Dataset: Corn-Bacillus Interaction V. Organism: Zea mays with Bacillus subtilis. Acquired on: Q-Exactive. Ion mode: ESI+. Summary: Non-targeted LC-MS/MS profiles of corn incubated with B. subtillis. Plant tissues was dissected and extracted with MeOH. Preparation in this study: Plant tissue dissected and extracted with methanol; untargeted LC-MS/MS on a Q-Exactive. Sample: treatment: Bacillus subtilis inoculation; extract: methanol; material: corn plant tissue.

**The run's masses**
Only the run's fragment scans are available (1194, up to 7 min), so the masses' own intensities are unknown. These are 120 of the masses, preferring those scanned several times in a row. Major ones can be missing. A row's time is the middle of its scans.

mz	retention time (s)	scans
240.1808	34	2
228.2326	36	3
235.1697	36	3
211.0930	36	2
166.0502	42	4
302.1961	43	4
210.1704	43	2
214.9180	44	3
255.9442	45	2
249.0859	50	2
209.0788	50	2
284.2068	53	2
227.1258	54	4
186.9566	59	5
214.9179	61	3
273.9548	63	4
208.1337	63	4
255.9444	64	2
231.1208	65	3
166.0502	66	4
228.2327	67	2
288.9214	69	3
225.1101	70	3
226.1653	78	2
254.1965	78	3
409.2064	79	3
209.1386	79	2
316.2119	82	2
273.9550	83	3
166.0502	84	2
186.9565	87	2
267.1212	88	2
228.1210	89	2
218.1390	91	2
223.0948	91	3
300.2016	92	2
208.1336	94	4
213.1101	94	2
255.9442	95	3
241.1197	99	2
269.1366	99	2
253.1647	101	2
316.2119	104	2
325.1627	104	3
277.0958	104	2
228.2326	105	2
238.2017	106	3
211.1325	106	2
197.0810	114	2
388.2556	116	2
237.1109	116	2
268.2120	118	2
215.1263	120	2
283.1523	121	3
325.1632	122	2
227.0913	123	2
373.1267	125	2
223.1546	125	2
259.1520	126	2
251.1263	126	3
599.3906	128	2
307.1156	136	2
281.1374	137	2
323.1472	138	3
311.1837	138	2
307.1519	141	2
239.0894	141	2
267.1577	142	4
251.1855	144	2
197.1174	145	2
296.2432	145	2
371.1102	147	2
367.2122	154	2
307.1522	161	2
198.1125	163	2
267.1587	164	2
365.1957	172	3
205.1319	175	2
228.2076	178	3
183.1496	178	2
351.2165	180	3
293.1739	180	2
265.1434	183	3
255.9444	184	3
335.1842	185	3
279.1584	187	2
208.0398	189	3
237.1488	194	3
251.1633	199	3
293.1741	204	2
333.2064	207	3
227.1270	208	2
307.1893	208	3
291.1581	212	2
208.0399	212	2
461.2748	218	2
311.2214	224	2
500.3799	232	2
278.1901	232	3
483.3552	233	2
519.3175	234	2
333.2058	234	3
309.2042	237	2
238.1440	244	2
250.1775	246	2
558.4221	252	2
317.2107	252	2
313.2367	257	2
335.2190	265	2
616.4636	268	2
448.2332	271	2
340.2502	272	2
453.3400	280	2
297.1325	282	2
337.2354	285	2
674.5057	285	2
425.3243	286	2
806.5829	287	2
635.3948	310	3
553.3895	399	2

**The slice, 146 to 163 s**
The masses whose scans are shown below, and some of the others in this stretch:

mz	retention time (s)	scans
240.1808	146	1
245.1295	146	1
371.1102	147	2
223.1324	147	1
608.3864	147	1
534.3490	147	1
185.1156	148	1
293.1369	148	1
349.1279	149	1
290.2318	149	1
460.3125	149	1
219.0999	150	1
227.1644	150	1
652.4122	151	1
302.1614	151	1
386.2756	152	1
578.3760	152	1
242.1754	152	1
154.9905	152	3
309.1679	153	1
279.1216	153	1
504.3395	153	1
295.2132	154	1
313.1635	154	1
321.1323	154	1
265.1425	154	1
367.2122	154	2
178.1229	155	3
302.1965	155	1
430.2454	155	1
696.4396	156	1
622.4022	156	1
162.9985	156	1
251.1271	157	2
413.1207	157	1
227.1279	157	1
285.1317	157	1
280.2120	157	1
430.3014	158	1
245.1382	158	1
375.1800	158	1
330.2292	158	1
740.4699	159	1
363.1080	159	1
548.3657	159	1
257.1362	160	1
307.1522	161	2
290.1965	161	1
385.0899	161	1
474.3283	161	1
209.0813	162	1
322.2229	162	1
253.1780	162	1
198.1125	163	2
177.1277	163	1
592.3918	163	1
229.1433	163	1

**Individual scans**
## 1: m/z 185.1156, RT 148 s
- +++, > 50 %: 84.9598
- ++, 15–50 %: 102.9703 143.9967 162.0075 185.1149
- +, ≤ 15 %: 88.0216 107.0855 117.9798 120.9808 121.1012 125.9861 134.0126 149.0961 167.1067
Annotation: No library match. No formula scored well. Fragments with one fitting formula: 121.1012 C9H13+, 107.0855 C8H11+.

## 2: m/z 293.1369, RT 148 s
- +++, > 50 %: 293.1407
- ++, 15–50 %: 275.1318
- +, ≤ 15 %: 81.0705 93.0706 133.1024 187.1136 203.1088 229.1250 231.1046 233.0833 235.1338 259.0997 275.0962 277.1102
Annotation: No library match. No formula scored well. Fragments with one fitting formula: 133.1024 C10H13+, 93.0706 C7H9+, 81.0705 C6H9+.

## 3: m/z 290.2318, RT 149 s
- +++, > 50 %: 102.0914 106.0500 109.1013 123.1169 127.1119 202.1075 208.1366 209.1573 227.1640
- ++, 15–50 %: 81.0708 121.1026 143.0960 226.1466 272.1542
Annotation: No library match. No formula scored well. Fragments with one fitting formula: 106.0500 C3H8NO3+, 81.0708 C6H9+.

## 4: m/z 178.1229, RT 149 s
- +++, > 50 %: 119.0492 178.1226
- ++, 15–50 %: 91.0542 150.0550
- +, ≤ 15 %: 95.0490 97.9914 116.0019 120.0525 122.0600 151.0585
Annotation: Composition C11H16NO+; not identified further. Estimated probability 0.96.
Peak assignments: 91.0542 = C7H7+ (loss of C4H9NO); 95.0490 = C6H7O+ (loss of C5H9N); 119.0492 = C8H7O+ (loss of C3H9N); 122.0600 = C7H8NO+ (loss of C4H8); 178.1226 = C11H16NO+ (precursor)

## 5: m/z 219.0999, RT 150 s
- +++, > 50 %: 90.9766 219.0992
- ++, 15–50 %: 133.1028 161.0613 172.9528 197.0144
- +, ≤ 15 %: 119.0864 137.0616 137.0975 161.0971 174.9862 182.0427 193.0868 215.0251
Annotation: Composition C11H16NaO3+; not identified further. This ion alone may not settle the call.

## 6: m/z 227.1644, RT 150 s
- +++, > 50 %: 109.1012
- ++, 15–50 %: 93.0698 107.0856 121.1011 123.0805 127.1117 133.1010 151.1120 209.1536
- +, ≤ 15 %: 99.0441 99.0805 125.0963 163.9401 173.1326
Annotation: Composition C13H23O3+; not identified further. Estimated probability 1.00.
Peak assignments: 93.0698 = C7H9+ (loss of C6H14O3); 99.0441 = C5H7O2+ (loss of C8H16O); 99.0805 = C6H11O+ (loss of C7H12O2); 107.0856 = C8H11+ (loss of C5H12O3); 109.1012 = C8H13+ (loss of C5H10O3); 121.1011 = C9H13+ (loss of C4H10O3); 123.0805 = C8H11O+ (loss of C5H12O2); 125.0963 = C8H13O+ (loss of C5H10O2); 127.1117 = C8H15O+ (loss of C5H8O2); 133.1010 = C10H13+; 151.1120 = C10H15O+ (loss of C3H8O2); 173.1326 = C13H17+ (loss of 3 H2O); 209.1536 = C13H21O2+ (loss of H2O)

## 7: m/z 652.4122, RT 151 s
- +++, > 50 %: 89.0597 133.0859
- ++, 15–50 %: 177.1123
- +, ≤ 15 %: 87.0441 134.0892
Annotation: [M+NH4]+ of C28H58O15. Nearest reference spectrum HO-PEG14-OH, O(CCOCCOCCOCCOCCOCCO)CCOCCOCCOCCOCCOCCOCCOCCO; the fit is partial, so an isomer is as likely.
Peak assignments: 87.0441 = C4H7O2+; 89.0597 = C4H9O2+; 133.0859 = C6H13O3+; 177.1123 = C8H17O4+

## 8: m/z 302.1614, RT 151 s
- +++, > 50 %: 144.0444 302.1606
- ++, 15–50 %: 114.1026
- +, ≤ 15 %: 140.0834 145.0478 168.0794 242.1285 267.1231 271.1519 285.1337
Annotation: Likely formula C15H19N5O2 ([M+H]+, ion C15H20N5O2+). Estimated probability 0.99. Likely class: Indoles and derivatives.
Peak assignments: 114.1026 = C5H12N3+ (loss of C10H8N2O2); 144.0444 = C9H6NO+ (loss of C6H14N4O); 242.1285 = C14H16N3O+ (loss of CH4N2O); 267.1231 = C15H15N4O+ (loss of H2O + NH3); 285.1337 = C15H17N4O2+ (loss of NH3); 302.1606 = C15H20N5O2+ (precursor)
Ranked candidates for C15H19N5O2 [M+H]+: N=C(N)NCCCCNC(=O)C(=O)c1c[nH]c2ccccc12 (in silico) 0.19; other 0.81

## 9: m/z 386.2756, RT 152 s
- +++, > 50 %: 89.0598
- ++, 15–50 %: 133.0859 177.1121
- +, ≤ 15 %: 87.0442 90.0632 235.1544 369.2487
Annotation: Likely formula C17H36O8 ([M+NH4]+, ion C17H40NO8+). Estimated probability 0.99. Likely class: Organooxygen compounds.
Peak assignments: 87.0442 = C4H7O2+; 89.0598 = C4H9O2+; 133.0859 = C6H13O3+; 177.1121 = C8H17O4+; 369.2487 = C17H37O8+ (loss of NH3)
Ranked candidates for C17H36O8 [M+NH4]+: CC(O)COC(C)COC(C)COCCOCCOCCOCCO (in silico) 0.07; CC(CO)OCC(C)OCC(C)OCCOCCOCCOCCO (in silico) 0.06; other 0.87

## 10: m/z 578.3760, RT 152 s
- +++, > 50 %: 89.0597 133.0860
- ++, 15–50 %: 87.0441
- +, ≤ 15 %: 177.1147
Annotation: Likely formula C25H52O13 ([M+NH4]+, ion C25H56NO13+). Estimated probability 0.98. Likely class: Organooxygen compounds.
Peak assignments: 87.0441 = C4H7O2+; 89.0597 = C4H9O2+; 133.0860 = C6H13O3+

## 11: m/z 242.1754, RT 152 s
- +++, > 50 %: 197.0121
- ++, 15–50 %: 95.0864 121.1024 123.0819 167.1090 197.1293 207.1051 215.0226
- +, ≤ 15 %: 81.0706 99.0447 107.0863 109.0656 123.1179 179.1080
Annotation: Ion formula probably C13H24NO3+. Some main peaks are unassigned, so the spectrum may be mixed.

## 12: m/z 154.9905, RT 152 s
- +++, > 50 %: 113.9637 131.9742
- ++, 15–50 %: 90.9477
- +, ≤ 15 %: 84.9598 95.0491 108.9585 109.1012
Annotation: Reads as iron adduct ion (FeC4H7N2O+). Estimated probability 0.92.

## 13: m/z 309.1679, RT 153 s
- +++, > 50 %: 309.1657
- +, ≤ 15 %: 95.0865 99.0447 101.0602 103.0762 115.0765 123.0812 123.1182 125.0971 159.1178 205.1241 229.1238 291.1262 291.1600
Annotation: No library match. Ranked ion formulas (unconfirmed): C17H25O5+, score 0.55. If right, neutral C17H24O5, [M+H]+. Assuming C17H25O5+: fragments: 291.1600 C17H23O4+, 229.1238 C15H17O2+, 159.1178 C12H15+, 125.0971 C8H13O+, 123.1182 C9H15+, 123.0812 C8H11O+, 115.0765 C6H11O2+, 103.0762 C5H11O2+, 101.0602 C5H9O2+, 99.0447 C5H7O2+, 95.0865 C7H11+.

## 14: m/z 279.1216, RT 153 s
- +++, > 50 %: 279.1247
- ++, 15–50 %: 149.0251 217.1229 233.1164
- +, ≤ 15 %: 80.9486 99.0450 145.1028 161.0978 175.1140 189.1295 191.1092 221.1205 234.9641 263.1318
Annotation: Composition C15H19O5+; not identified further. This scan alone may not settle the call.

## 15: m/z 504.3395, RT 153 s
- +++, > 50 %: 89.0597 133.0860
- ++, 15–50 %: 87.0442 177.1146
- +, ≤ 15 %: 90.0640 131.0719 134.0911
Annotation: Likely formula C22H46O11 ([M+NH4]+, ion C22H50NO11+). Estimated probability 0.94. Likely class: Organooxygen compounds.
Peak assignments: 87.0442 = C4H7O2+; 89.0597 = C4H9O2+; 133.0860 = C6H13O3+
Ranked candidates for C22H46O11 [M+NH4]+: CCOCCOCCOCCOCCOCCOCCOCCOCCOCCOCCO 0.50; CCC(O)COCCOCCOCCOCCOCCOCCOCCOCCOCCO 0.04; other 0.46

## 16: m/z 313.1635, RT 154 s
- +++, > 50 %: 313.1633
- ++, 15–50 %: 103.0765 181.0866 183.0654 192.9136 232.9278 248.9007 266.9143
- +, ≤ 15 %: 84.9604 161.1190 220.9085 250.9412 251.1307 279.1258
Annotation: Ion formula probably C14H26NaO6+. This scan alone may not settle the call. Some main peaks are unassigned, so the spectrum may be mixed.

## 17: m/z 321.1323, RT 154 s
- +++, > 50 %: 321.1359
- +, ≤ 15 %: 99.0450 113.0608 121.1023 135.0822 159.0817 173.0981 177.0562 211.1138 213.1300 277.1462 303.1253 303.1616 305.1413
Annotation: Ion formula probably C17H21O6+. This scan alone may not settle the call.

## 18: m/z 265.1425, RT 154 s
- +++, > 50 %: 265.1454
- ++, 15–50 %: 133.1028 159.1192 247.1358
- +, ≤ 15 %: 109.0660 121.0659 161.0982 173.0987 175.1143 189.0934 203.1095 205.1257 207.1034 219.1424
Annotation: Composition C15H21O4+; not identified further.

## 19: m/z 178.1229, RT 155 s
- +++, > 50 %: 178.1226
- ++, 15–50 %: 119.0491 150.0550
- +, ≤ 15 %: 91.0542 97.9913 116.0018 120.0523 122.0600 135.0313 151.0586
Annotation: Composition C11H16NO+; not identified further. Estimated probability 0.96.
Peak assignments: 91.0542 = C7H7+ (loss of C4H9NO); 119.0491 = C8H7O+ (loss of C3H9N); 122.0600 = C7H8NO+ (loss of C4H8); 178.1226 = C11H16NO+ (precursor)

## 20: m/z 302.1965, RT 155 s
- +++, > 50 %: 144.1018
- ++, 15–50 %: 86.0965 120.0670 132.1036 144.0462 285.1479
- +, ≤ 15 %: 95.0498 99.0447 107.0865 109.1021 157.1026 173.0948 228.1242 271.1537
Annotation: Likely formula C15H27NO5 ([M+H]+, ion C15H28NO5+). Estimated probability 0.71.
Peak assignments: 86.0965 = C5H12N+; 95.0498 = C6H7O+; 99.0447 = C5H7O2+; 107.0865 = C8H11+ (loss of C7H17NO5); 109.1021 = C8H13+ (loss of C7H15NO5); 144.1018 = C7H14NO2+ (loss of C8H14O3); 228.1242 = C11H18NO4+ (loss of C4H10O); 271.1537 = C14H23O5+ (loss of CH5N)

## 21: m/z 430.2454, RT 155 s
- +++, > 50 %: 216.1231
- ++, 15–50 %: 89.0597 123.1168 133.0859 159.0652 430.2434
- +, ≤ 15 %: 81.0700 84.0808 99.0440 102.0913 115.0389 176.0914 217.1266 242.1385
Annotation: Likely COC(=O)CCC(=O)OCCN1C(C)(C)CC(OC(=O)CCC(=O)OC)CC1(C)C (C21H35NO8, [M+H]+). Estimated probability 0.77. Likely class: Carboxylic acids and derivatives.
Peak assignments: 81.0700 = C6H9+; 84.0808 = C5H10N+ tetrahydropyridinium (piperidine type); 89.0597 = C4H9O2+ (piece *CCC(=O)OC); 99.0440 = C5H7O2+; 102.0913 = C5H12NO+; 115.0389 = C5H7O3+ (piece *C(=O)CCC(=O)OC); 123.1168 = C9H15+; 133.0859 = C6H13O3+; 159.0652 = C7H11O4+ (piece *CCOC(=O)CCC(=O)OC); 176.0914 = C7H14NO4+; 216.1231 = C10H18NO4+; 242.1385 = C12H20NO4+ (loss of C9H16O4); 430.2434 = C21H36NO8+ (precursor)
Ranked candidates for C21H35NO8 [M+H]+: COC(=O)CCC(=O)OCCN1C(C)(C)CC(OC(=O)CCC(=O)OC)CC1(C)C 0.77; other 0.23

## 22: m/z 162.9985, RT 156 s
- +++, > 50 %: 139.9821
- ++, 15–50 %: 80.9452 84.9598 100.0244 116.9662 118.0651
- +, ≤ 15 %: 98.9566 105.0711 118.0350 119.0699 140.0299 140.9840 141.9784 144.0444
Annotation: Likely inorganic or metal-containing ion. Estimated probability 0.80.

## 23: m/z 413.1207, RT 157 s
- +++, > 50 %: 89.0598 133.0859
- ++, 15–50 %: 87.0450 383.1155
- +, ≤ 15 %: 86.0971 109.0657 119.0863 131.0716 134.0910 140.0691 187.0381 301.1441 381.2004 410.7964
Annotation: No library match. No formula scored well. Fragments with one fitting formula: 119.0863 C9H11+, 109.0657 C7H9O+, 89.0598 C4H9O2+, 87.0450 C4H7O2+, 86.0971 C5H12N+. Often a marker: 89.0598 (polyethylene glycol unit); isomers are possible.

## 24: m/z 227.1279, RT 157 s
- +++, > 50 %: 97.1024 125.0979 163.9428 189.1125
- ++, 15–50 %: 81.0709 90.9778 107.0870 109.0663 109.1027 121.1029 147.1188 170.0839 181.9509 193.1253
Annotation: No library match. No formula scored well. Mass differences fit C6H10O4 to 81.0709. Fragments with one fitting formula: 97.1024 C7H13+, 81.0709 C6H9+.

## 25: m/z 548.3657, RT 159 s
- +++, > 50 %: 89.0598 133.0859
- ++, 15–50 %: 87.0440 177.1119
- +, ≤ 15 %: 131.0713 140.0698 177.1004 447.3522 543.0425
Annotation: Likely formula C24H50O12 ([M+NH4]+, ion C24H54NO12+). Estimated probability 0.92. Likely class: Organooxygen compounds.
Peak assignments: 87.0440 = C4H7O2+; 89.0598 = C4H9O2+; 131.0713 = C6H11O3+; 133.0859 = C6H13O3+; 177.1119 = C8H17O4+
Ranked candidates for C24H50O12 [M+NH4]+: CCOCCOCCOCCOCCOCCOCCOCCOCCOCCOCCOCCO (in silico) 0.13; other 0.87

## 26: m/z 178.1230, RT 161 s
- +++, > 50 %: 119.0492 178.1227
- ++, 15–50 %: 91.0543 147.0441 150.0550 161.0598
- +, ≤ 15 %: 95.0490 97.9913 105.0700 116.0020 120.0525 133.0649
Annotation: Composition C11H16NO+; not identified further. Estimated probability 0.96.
Peak assignments: 91.0543 = C7H7+ (loss of C4H9NO); 95.0490 = C6H7O+ (loss of C5H9N); 105.0700 = C8H9+ (loss of C3H7NO); 119.0492 = C8H7O+ (loss of C3H9N); 133.0649 = C9H9O+ (loss of C2H7N); 178.1227 = C11H16NO+ (precursor)

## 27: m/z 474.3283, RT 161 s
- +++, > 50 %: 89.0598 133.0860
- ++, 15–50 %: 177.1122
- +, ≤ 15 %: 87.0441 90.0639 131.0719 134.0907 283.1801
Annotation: Likely formula C21H44O10 ([M+NH4]+, ion C21H48NO10+). Estimated probability 0.94. Likely class: Organooxygen compounds.
Peak assignments: 87.0441 = C4H7O2+; 89.0598 = C4H9O2+; 133.0860 = C6H13O3+; 177.1122 = C8H17O4+
Ranked candidates for C21H44O10 [M+NH4]+: CCCOCCOCCOCCOCCOCCOCCOCCOCCOCCO 0.10; CC(O)COC(C)COC(C)COCCOCCOCCOCCOCCOCCO (in silico) 0.08; CC(CO)OCC(C)OCC(C)OCCOCCOCCOCCOCCOCCO (in silico) 0.07; CC(C)OCCOCCOCCOCCOCCOCCOCCOCCOCCO 0.03; other 0.72

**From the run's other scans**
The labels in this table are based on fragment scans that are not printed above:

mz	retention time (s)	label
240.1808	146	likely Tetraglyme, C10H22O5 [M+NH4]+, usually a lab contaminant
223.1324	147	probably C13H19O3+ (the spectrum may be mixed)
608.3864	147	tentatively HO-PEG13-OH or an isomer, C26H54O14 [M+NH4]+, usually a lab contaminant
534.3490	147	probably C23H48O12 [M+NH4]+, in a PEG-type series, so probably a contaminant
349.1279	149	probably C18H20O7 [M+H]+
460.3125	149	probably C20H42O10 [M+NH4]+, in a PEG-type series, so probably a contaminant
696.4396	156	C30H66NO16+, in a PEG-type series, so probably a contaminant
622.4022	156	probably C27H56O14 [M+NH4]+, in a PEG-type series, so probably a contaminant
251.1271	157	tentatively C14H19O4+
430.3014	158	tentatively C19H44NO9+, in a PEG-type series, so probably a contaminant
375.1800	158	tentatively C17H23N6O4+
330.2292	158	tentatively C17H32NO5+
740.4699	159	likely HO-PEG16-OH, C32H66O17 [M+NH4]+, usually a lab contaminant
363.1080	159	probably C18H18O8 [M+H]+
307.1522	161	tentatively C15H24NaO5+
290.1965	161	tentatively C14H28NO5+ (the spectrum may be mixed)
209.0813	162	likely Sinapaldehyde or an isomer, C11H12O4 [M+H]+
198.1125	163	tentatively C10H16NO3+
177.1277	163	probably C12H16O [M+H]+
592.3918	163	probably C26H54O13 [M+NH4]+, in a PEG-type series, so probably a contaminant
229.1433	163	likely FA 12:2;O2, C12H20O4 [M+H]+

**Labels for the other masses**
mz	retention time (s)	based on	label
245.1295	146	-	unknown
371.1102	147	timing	probably [M+Na]+ of the molecule that gives 349.1279 (C18H20O7)
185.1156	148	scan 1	unknown
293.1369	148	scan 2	unknown
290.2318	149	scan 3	unknown
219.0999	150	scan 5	probably C11H16NaO3+
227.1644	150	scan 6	C13H23O3+
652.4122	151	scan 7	tentatively HO-PEG14-OH or an isomer, C28H58O15 [M+NH4]+, usually a lab contaminant
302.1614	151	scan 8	probably C15H19N5O2 [M+H]+
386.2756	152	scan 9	probably C17H36O8 [M+NH4]+, in a PEG-type series, so probably a contaminant
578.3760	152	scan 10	probably C25H52O13 [M+NH4]+, in a PEG-type series, so probably a contaminant
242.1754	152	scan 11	tentatively C13H24NO3+ (the spectrum may be mixed)
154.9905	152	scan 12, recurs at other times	probably an iron adduct ion (perhaps background, or a peak's tail)
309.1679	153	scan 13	unknown
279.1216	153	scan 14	probably C15H19O5+
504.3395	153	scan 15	probably C22H46O11 [M+NH4]+, in a PEG-type series, so probably a contaminant
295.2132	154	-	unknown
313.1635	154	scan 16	tentatively C14H26NaO6+ (the spectrum may be mixed)
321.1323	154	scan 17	tentatively C17H21O6+
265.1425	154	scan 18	probably C15H21O4+
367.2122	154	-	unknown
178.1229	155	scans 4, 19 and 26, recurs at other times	C11H16NO+ (perhaps background, or a peak's tail)
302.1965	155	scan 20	probably C15H27NO5 [M+H]+
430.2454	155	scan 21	likely COC(=O)CCC(=O)OCCN1C(C)(C)CC(OC(=O)CCC(=O)OC)CC1(C)C, C21H35NO8 [M+H]+, usually a lab contaminant
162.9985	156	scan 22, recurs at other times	probably an inorganic or metal-containing ion (perhaps background, or a peak's tail)
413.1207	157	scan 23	unknown
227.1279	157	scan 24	unknown
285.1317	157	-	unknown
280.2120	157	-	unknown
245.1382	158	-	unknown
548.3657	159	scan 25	probably C24H50O12 [M+NH4]+, in a PEG-type series, so probably a contaminant
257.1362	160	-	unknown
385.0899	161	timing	probably [M+Na]+ of the molecule that gives 363.1080 (C18H18O8)
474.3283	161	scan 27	probably C21H44O10 [M+NH4]+, in a PEG-type series, so probably a contaminant
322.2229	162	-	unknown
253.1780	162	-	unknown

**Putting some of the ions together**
- At 149 s, 2 masses probably come from one molecule, C18H20O7: 349.1279 [M+H]+ and 371.1102 [M+Na]+.
- At 159 s, 2 masses probably come from one molecule, C18H18O8: 363.1080 [M+H]+ and 385.0899 [M+Na]+.